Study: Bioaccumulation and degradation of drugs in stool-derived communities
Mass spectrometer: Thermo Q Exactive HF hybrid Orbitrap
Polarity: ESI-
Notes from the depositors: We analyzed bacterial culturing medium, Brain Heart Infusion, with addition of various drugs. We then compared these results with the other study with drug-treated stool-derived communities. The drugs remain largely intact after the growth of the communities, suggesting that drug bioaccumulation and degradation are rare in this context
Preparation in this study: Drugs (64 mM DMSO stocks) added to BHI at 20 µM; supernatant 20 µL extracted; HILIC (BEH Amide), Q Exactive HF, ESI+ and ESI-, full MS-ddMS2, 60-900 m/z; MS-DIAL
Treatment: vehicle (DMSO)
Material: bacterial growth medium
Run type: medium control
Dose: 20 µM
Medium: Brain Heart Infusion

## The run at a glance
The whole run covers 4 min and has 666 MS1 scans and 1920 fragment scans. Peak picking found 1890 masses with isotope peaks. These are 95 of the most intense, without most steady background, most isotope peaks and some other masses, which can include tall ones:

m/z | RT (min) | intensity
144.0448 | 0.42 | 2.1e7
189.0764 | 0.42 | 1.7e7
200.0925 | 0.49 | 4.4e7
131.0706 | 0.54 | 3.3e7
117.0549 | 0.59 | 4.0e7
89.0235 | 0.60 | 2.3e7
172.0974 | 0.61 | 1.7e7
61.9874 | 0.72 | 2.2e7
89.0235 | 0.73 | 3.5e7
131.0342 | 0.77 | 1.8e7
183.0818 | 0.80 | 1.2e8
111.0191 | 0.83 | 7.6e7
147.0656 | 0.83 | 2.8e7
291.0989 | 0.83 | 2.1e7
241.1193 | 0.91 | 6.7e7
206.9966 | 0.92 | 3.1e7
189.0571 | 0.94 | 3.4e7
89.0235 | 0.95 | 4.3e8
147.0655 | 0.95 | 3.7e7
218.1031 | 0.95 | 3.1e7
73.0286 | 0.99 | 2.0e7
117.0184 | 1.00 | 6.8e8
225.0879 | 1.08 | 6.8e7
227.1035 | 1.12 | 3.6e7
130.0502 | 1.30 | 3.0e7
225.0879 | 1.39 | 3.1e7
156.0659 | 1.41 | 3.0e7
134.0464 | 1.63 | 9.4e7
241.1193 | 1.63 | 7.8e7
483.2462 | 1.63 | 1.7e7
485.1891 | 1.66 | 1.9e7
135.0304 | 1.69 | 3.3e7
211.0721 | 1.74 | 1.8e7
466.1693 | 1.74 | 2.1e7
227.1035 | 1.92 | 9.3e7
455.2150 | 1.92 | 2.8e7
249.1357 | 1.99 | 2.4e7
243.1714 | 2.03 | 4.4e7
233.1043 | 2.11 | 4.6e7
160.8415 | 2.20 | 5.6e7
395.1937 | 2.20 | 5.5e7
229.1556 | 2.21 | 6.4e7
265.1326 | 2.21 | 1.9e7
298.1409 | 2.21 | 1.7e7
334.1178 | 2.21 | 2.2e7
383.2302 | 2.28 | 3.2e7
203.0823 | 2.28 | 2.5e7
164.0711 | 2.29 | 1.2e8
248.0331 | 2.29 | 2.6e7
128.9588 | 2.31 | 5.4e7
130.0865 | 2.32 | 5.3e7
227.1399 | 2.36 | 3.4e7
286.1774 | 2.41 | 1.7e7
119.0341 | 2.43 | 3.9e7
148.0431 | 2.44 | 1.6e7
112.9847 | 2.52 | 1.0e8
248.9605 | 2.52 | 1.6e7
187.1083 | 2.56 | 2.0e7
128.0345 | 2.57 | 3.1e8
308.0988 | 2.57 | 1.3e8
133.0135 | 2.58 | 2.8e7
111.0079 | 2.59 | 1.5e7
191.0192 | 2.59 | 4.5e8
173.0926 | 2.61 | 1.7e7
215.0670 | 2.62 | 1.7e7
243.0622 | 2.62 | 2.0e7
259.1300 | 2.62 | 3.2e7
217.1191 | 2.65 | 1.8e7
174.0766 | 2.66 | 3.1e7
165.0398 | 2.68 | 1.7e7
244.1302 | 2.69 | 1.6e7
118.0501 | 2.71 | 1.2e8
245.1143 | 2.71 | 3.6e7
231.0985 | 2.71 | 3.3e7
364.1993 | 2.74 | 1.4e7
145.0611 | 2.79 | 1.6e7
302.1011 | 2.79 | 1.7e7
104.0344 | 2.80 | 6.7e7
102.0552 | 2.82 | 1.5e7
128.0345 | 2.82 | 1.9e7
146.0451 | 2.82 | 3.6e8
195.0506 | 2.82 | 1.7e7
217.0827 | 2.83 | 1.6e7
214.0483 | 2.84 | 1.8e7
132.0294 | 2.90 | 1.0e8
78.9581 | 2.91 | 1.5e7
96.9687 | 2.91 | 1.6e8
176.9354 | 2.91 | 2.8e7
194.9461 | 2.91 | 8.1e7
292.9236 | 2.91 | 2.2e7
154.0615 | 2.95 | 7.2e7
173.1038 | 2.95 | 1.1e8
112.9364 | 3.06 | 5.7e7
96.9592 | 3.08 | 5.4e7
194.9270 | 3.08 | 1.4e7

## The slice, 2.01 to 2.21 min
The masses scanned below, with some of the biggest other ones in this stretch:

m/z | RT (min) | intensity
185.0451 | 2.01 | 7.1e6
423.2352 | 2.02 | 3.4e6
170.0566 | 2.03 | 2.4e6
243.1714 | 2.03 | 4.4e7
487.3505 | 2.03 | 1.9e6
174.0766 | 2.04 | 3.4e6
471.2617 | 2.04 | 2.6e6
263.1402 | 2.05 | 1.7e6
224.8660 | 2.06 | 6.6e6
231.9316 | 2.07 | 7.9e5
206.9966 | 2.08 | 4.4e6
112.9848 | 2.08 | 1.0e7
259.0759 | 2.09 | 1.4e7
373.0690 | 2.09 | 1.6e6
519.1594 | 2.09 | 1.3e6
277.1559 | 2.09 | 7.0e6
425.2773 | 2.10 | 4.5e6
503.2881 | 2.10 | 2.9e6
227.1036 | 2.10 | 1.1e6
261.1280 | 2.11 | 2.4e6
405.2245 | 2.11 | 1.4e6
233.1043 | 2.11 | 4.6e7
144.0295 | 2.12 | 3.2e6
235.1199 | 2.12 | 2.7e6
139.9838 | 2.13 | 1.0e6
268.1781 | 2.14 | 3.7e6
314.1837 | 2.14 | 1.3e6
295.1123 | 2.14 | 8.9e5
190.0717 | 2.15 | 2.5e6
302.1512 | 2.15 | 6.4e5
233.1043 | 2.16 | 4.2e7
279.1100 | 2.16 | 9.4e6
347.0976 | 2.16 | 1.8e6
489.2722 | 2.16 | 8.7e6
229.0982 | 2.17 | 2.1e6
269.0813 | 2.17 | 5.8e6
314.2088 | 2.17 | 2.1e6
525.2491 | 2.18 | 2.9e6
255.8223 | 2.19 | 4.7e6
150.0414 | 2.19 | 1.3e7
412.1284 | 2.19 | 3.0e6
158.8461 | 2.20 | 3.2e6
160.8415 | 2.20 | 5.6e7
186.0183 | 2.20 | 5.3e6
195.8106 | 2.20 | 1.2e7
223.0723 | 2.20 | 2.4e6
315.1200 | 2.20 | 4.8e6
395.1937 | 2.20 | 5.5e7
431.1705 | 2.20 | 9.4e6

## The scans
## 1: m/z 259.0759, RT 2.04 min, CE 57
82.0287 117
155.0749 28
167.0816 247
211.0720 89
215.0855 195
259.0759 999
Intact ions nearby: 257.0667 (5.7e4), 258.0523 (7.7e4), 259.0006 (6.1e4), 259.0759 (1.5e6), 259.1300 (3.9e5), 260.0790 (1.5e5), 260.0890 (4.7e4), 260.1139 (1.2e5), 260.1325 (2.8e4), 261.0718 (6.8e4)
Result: Mass differences fit CO2 to 215.0855, CH4S to 211.0720. Peaks explained: 215.0855 C9H15N2O2S-, 167.0816 C8H11N2O2-, 82.0287 C4H4NO-. Likely PyroGlu-Met, CSCCC(NC(=O)C1CCC(=O)N1)C(=O)O or a close isomer (C10H16N2O4S, [M-H]-). (p = 0.71) Class: Carboxylic acids and derivatives.

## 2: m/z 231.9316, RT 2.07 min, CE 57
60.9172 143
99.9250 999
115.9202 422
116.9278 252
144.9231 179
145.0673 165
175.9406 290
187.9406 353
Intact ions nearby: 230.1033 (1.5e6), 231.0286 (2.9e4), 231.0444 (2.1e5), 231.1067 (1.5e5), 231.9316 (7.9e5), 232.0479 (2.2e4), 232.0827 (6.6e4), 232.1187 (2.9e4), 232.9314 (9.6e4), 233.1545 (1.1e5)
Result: Reads as inorganic or metal-containing ion. (p = 0.80)

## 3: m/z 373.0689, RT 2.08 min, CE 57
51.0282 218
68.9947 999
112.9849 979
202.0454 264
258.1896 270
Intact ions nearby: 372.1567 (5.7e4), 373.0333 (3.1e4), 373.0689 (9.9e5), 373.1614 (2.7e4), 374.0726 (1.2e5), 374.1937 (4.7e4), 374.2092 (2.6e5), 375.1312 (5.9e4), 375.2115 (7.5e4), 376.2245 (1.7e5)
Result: Elutes with scan 1, and the two masses fit one molecule, C10H16N2O4S, as [M-H]- there and [M+CF3COO]- here. [M+CF3COO]- of C10H16N2O4S; a weak lead is PyroGlu-Met, CSCCC(NC(=O)C1CCC(=O)N1)C(=O)O or something close to it. (p = 0.66) Class: Carboxylic acids and derivatives. This ion alone may not settle the call.

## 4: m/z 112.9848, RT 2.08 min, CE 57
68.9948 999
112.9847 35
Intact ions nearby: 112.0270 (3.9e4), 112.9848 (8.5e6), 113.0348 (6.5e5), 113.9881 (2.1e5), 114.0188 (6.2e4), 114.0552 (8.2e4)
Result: Mass differences fit CO2 to 68.9948. [M-H]- of C2HF3O2, probably Trifluoroacetic acid, O=C(O)C(F)(F)F. (p = 0.77). Class: Carboxylic acids and derivatives. This scan alone may not settle the call.
Structure candidates for C2HF3O2 [M-H]-, most likely first:
- Trifluoroacetic acid, O=C(O)C(F)(F)F: 0.77
- not listed: 0.23

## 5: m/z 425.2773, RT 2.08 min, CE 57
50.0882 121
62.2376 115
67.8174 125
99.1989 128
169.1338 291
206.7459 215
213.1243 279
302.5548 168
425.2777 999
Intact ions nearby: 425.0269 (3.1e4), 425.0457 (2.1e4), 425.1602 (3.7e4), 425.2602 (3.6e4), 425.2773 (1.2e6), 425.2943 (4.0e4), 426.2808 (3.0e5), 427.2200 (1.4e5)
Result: The ion is C21H37N4O5-. This scan alone may not settle the call.

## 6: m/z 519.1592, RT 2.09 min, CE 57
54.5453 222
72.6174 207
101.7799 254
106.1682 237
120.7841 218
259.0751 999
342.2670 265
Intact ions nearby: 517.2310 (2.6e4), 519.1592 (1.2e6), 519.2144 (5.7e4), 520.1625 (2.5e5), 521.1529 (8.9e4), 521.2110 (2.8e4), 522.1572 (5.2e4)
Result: Elutes with scan 1, and together they fit one molecule, C10H16N2O4S, as [M-H]- there and [2M-H]- here. That would make the ion C20H31N4O8S2-.

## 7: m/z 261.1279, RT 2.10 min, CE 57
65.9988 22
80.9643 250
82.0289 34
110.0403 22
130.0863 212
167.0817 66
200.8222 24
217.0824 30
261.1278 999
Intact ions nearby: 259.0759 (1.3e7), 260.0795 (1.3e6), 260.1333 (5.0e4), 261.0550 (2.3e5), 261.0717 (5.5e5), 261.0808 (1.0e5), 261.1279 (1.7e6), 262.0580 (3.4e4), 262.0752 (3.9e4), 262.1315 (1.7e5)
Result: Ion formula probably C11H21N2O3S-. (p = 0.64).
Structure candidates for C11H22N2O3S [M-H]-, most likely first:
- methionylisoleucine, CCC(C)C(NC(=O)C(N)CCSC)C(=O)O: 0.15
- Met-Leu, CSCCC(N)C(=O)NC(CC(C)C)C(=O)O: 0.07
- not listed: 0.78

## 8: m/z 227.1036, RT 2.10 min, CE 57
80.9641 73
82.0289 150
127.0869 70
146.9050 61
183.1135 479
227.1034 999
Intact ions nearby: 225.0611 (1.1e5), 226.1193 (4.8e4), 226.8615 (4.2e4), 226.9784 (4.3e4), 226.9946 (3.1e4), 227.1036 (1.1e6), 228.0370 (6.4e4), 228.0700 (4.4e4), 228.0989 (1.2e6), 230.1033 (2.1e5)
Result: Mass differences fit CO2 to 183.1135. Likely Pyroglutamylvaline, CC(C)C(NC(=O)C1CCC(=O)N1)C(=O)O or a close isomer (C10H16N2O4, [M-H]-). (p = 0.83) Class: Carboxylic acids and derivatives.

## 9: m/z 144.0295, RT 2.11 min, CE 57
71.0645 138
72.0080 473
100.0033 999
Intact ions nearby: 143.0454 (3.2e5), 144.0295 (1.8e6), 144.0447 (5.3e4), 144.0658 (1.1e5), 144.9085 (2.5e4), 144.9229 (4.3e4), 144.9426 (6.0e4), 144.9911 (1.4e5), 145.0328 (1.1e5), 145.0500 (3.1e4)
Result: Assigned ions: 100.0033 C3H2NO3-, 72.0080 C2H2NO2-. C5H6NO4-; most likely C5H7NO4 as [M-H]-. No structure assigned. (p = 0.79)

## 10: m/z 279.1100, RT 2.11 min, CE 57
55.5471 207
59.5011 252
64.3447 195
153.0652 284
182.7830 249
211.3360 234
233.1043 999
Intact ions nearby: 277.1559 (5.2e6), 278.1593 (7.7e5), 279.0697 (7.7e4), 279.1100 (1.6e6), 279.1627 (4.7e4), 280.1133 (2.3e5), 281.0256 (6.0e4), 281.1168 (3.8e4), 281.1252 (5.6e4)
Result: Mass differences fit CH2O2 to 233.1043. Assigned product ions: 233.1043 C11H13N4O2-, 153.0652 C7H9N2O2-. Ion formula probably C12H15N4O4-. (p = 0.54)

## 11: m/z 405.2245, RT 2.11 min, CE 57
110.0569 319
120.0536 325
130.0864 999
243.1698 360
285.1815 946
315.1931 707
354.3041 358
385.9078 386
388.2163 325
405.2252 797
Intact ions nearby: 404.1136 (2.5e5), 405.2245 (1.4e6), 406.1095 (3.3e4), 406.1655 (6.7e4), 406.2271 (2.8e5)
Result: Mass differences fit C6H10O5 to 243.1698. Peaks explained: 315.1931 C15H27N2O5-, 285.1815 C14H25N2O4-, 243.1698 C12H23N2O3-, 130.0864 C6H12NO2-. C18H33N2O8-; most likely C18H34N2O8 as [M-H]-. No structure assigned. (p = 0.78)

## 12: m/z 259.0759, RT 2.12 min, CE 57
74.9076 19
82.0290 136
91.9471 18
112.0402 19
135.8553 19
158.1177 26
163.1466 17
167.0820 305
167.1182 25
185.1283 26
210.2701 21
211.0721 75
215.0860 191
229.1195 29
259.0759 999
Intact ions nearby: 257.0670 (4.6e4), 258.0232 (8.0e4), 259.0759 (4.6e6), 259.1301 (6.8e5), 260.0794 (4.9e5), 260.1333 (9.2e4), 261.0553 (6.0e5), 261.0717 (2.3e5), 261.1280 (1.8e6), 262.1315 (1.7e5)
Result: Mass differences fit CO2 to 215.0860, CH4S to 211.0721. [M-H]- of C10H16N2O4S; a weak lead is PyroGlu-Met, CSCCC(NC(=O)C1CCC(=O)N1)C(=O)O or something close to it. (p = 0.70) Class: Carboxylic acids and derivatives.

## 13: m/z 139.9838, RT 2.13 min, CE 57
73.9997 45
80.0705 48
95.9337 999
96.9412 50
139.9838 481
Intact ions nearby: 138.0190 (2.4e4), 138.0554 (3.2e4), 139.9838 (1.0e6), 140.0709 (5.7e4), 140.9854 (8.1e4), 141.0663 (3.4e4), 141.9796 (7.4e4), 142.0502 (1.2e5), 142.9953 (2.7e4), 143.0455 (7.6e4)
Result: [M-H]- of C2H7NO2S2; best candidate, uncertain: Thiotaurine, NCCS(=O)(O)=S. (p = 0.53). Class: Sulfonyls.
Structure candidates for C2H7NO2S2 [M-H]-, most likely first:
- Thiotaurine, NCCS(=O)(O)=S: 0.53
- not listed: 0.47

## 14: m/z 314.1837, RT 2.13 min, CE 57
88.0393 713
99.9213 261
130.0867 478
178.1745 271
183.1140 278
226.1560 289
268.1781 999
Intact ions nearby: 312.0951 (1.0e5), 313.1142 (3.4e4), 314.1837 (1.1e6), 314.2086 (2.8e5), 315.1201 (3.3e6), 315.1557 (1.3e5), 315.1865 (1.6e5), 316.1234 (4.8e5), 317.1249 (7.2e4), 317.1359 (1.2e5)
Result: Mass differences fit CH2O2 to 268.1781. Ion formula probably C13H24N5O4-. This ion alone may not settle the call. (p = 0.81)

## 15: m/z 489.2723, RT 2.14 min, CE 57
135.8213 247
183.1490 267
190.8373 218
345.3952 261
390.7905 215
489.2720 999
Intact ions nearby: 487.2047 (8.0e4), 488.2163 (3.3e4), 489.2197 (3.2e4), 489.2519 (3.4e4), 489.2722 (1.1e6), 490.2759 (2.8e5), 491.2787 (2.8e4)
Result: Ion formula probably C25H37N4O6-. This scan alone may not settle the call.

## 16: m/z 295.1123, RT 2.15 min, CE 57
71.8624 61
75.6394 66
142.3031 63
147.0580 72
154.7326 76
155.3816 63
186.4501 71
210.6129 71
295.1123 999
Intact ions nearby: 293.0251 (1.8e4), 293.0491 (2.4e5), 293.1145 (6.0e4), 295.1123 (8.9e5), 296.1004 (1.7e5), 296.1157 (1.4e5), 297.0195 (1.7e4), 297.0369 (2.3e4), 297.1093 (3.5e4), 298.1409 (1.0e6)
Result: Ion formula probably C14H19N2O3S-. This scan alone may not settle the call.

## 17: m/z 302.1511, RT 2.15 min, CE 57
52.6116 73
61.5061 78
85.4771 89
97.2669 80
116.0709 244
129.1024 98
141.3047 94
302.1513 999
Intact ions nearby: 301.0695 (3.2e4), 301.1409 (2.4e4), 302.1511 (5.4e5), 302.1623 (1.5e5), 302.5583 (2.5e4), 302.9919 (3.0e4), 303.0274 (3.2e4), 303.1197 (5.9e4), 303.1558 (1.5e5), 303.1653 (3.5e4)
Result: Fragments: 129.1024 C6H13N2O-, 116.0709 C5H10NO2-. [M-H]- of C16H21N3O3; a weak lead is N-{[2-(1H-indol-3-yl)ethyl]carbamoyl}-L-valine, CC(C)C(NC(=O)NCCc1c[nH]c2ccccc12)C(=O)O or something close to it.

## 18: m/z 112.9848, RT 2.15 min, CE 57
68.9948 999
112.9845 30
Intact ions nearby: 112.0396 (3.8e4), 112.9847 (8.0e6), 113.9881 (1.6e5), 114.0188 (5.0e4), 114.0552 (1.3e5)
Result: Mass differences fit CO2 to 68.9948. [M-H]- of C2HF3O2, probably Trifluoroacetic acid, O=C(O)C(F)(F)F. (p = 0.77). Class: Carboxylic acids and derivatives. This scan alone may not settle the call.
Structure candidates for C2HF3O2 [M-H]-, most likely first:
- Trifluoroacetic acid, O=C(O)C(F)(F)F: 0.77
- not listed: 0.23

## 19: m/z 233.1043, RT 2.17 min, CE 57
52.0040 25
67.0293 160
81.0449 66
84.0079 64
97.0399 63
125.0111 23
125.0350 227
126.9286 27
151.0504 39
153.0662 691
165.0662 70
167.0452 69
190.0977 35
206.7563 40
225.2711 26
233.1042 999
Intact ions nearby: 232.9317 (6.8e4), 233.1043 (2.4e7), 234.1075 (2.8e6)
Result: Comes out with scan 10, and the two masses fit one molecule, C11H14N4O2, as [M+HCOO]- there and [M-H]- here. Assigned ions: 165.0662 C8H9N2O2-, 153.0662 C7H9N2O2-, 125.0350 C5H5N2O2-, 67.0293 C3H3N2-. Tentative: Cyclo(his-pro) (C11H14N4O2, [M-H]-), O=C1NC(Cc2cnc[nH]2)C(=O)N2CCCC12, or a close isomer. Class: Carboxylic acids and derivatives.

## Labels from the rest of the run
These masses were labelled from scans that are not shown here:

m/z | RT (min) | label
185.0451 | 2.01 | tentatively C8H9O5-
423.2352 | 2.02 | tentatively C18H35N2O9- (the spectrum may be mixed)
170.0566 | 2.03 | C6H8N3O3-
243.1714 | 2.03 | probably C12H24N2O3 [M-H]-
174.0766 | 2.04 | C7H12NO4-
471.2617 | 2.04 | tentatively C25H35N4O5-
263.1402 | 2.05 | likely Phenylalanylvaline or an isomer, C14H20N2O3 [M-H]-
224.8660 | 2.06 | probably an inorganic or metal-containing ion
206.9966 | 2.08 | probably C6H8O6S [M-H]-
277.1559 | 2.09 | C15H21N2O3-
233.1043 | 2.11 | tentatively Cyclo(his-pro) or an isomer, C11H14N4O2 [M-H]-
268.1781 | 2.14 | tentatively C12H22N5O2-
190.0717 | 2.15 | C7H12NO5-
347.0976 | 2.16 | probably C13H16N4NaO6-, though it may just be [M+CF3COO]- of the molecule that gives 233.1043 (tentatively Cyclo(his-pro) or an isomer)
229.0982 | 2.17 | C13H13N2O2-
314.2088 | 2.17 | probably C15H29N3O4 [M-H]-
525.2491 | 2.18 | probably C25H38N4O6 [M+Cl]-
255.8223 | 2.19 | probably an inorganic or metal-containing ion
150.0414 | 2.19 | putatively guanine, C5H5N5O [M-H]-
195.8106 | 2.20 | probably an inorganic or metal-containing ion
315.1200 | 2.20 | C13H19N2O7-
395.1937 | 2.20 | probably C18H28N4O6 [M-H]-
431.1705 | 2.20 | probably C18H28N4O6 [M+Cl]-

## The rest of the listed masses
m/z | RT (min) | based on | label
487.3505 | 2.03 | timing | probably [2M-H]- of the molecule that gives 243.1714 (C12H24N2O3)
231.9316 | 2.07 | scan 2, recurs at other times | probably an inorganic or metal-containing ion (perhaps background, or a peak's tail)
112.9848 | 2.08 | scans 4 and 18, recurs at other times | likely Trifluoroacetic acid, C2HF3O2 [M-H]-, usually a lab contaminant (perhaps background, or a peak's tail)
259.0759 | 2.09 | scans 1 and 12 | likely PyroGlu-Met or an isomer, C10H16N2O4S [M-H]-
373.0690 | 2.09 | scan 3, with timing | probably [M+CF3COO]- of the molecule that gives 259.0759 (likely PyroGlu-Met or an isomer)
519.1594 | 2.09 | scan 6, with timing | probably [2M-H]- of the molecule that gives 259.0759 (likely PyroGlu-Met or an isomer)
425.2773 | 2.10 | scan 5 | probably C21H37N4O5-
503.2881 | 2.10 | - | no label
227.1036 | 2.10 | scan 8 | likely Pyroglutamylvaline or an isomer, C10H16N2O4 [M-H]-
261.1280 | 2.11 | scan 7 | tentatively C11H21N2O3S-
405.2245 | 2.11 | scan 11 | probably C18H34N2O8 [M-H]-
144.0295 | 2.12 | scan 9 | probably C5H7NO4 [M-H]-
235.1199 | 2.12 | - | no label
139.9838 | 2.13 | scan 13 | tentatively Thiotaurine, C2H7NO2S2 [M-H]-
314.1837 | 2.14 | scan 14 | tentatively C13H24N5O4-
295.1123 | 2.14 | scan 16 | tentatively C14H19N2O3S-
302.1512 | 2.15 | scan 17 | tentatively N-{[2-(1H-indol-3-yl)ethyl]carbamoyl}-L-valine or an isomer, C16H21N3O3 [M-H]-
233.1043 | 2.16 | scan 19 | tentatively Cyclo(his-pro) or an isomer, C11H14N4O2 [M-H]-
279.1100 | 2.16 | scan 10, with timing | probably [M+HCOO]- of the molecule that gives 233.1043 (tentatively Cyclo(his-pro) or an isomer)
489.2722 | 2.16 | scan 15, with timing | probably [M-H]- of the molecule that gives 525.2491 (C25H38N4O6)
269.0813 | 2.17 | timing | probably [M+Cl]- of the molecule that gives 233.1043 (tentatively Cyclo(his-pro) or an isomer)
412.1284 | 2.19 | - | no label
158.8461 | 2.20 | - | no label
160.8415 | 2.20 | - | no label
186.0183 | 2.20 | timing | probably [M+Cl]- of the molecule that gives 150.0414 (putatively guanine)
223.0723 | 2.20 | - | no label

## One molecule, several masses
- At 2.03 min, 2 masses probably come from one molecule, C12H24N2O3: 243.1714 [M-H]- and 487.3505 [2M-H]-.
- At 2.09 min, 3 masses probably come from one molecule, likely PyroGlu-Met or an isomer (C10H16N2O4S): 259.0759 [M-H]-, 373.0690 [M+CF3COO]- and 519.1594 [2M-H]-.
- At 2.16 min, 3 masses probably come from one molecule, tentatively Cyclo(his-pro) or an isomer (C11H14N4O2): 233.1043 [M-H]-, 279.1100 [M+HCOO]- and 269.0813 [M+Cl]-.
- At 2.18 min, 2 masses probably come from one molecule, C25H38N4O6: 525.2491 [M+Cl]- and 489.2722 [M-H]-.
- At 2.19 min, 2 masses probably come from one molecule, putatively guanine (C5H5N5O): 150.0414 [M-H]- and 186.0183 [M+Cl]-.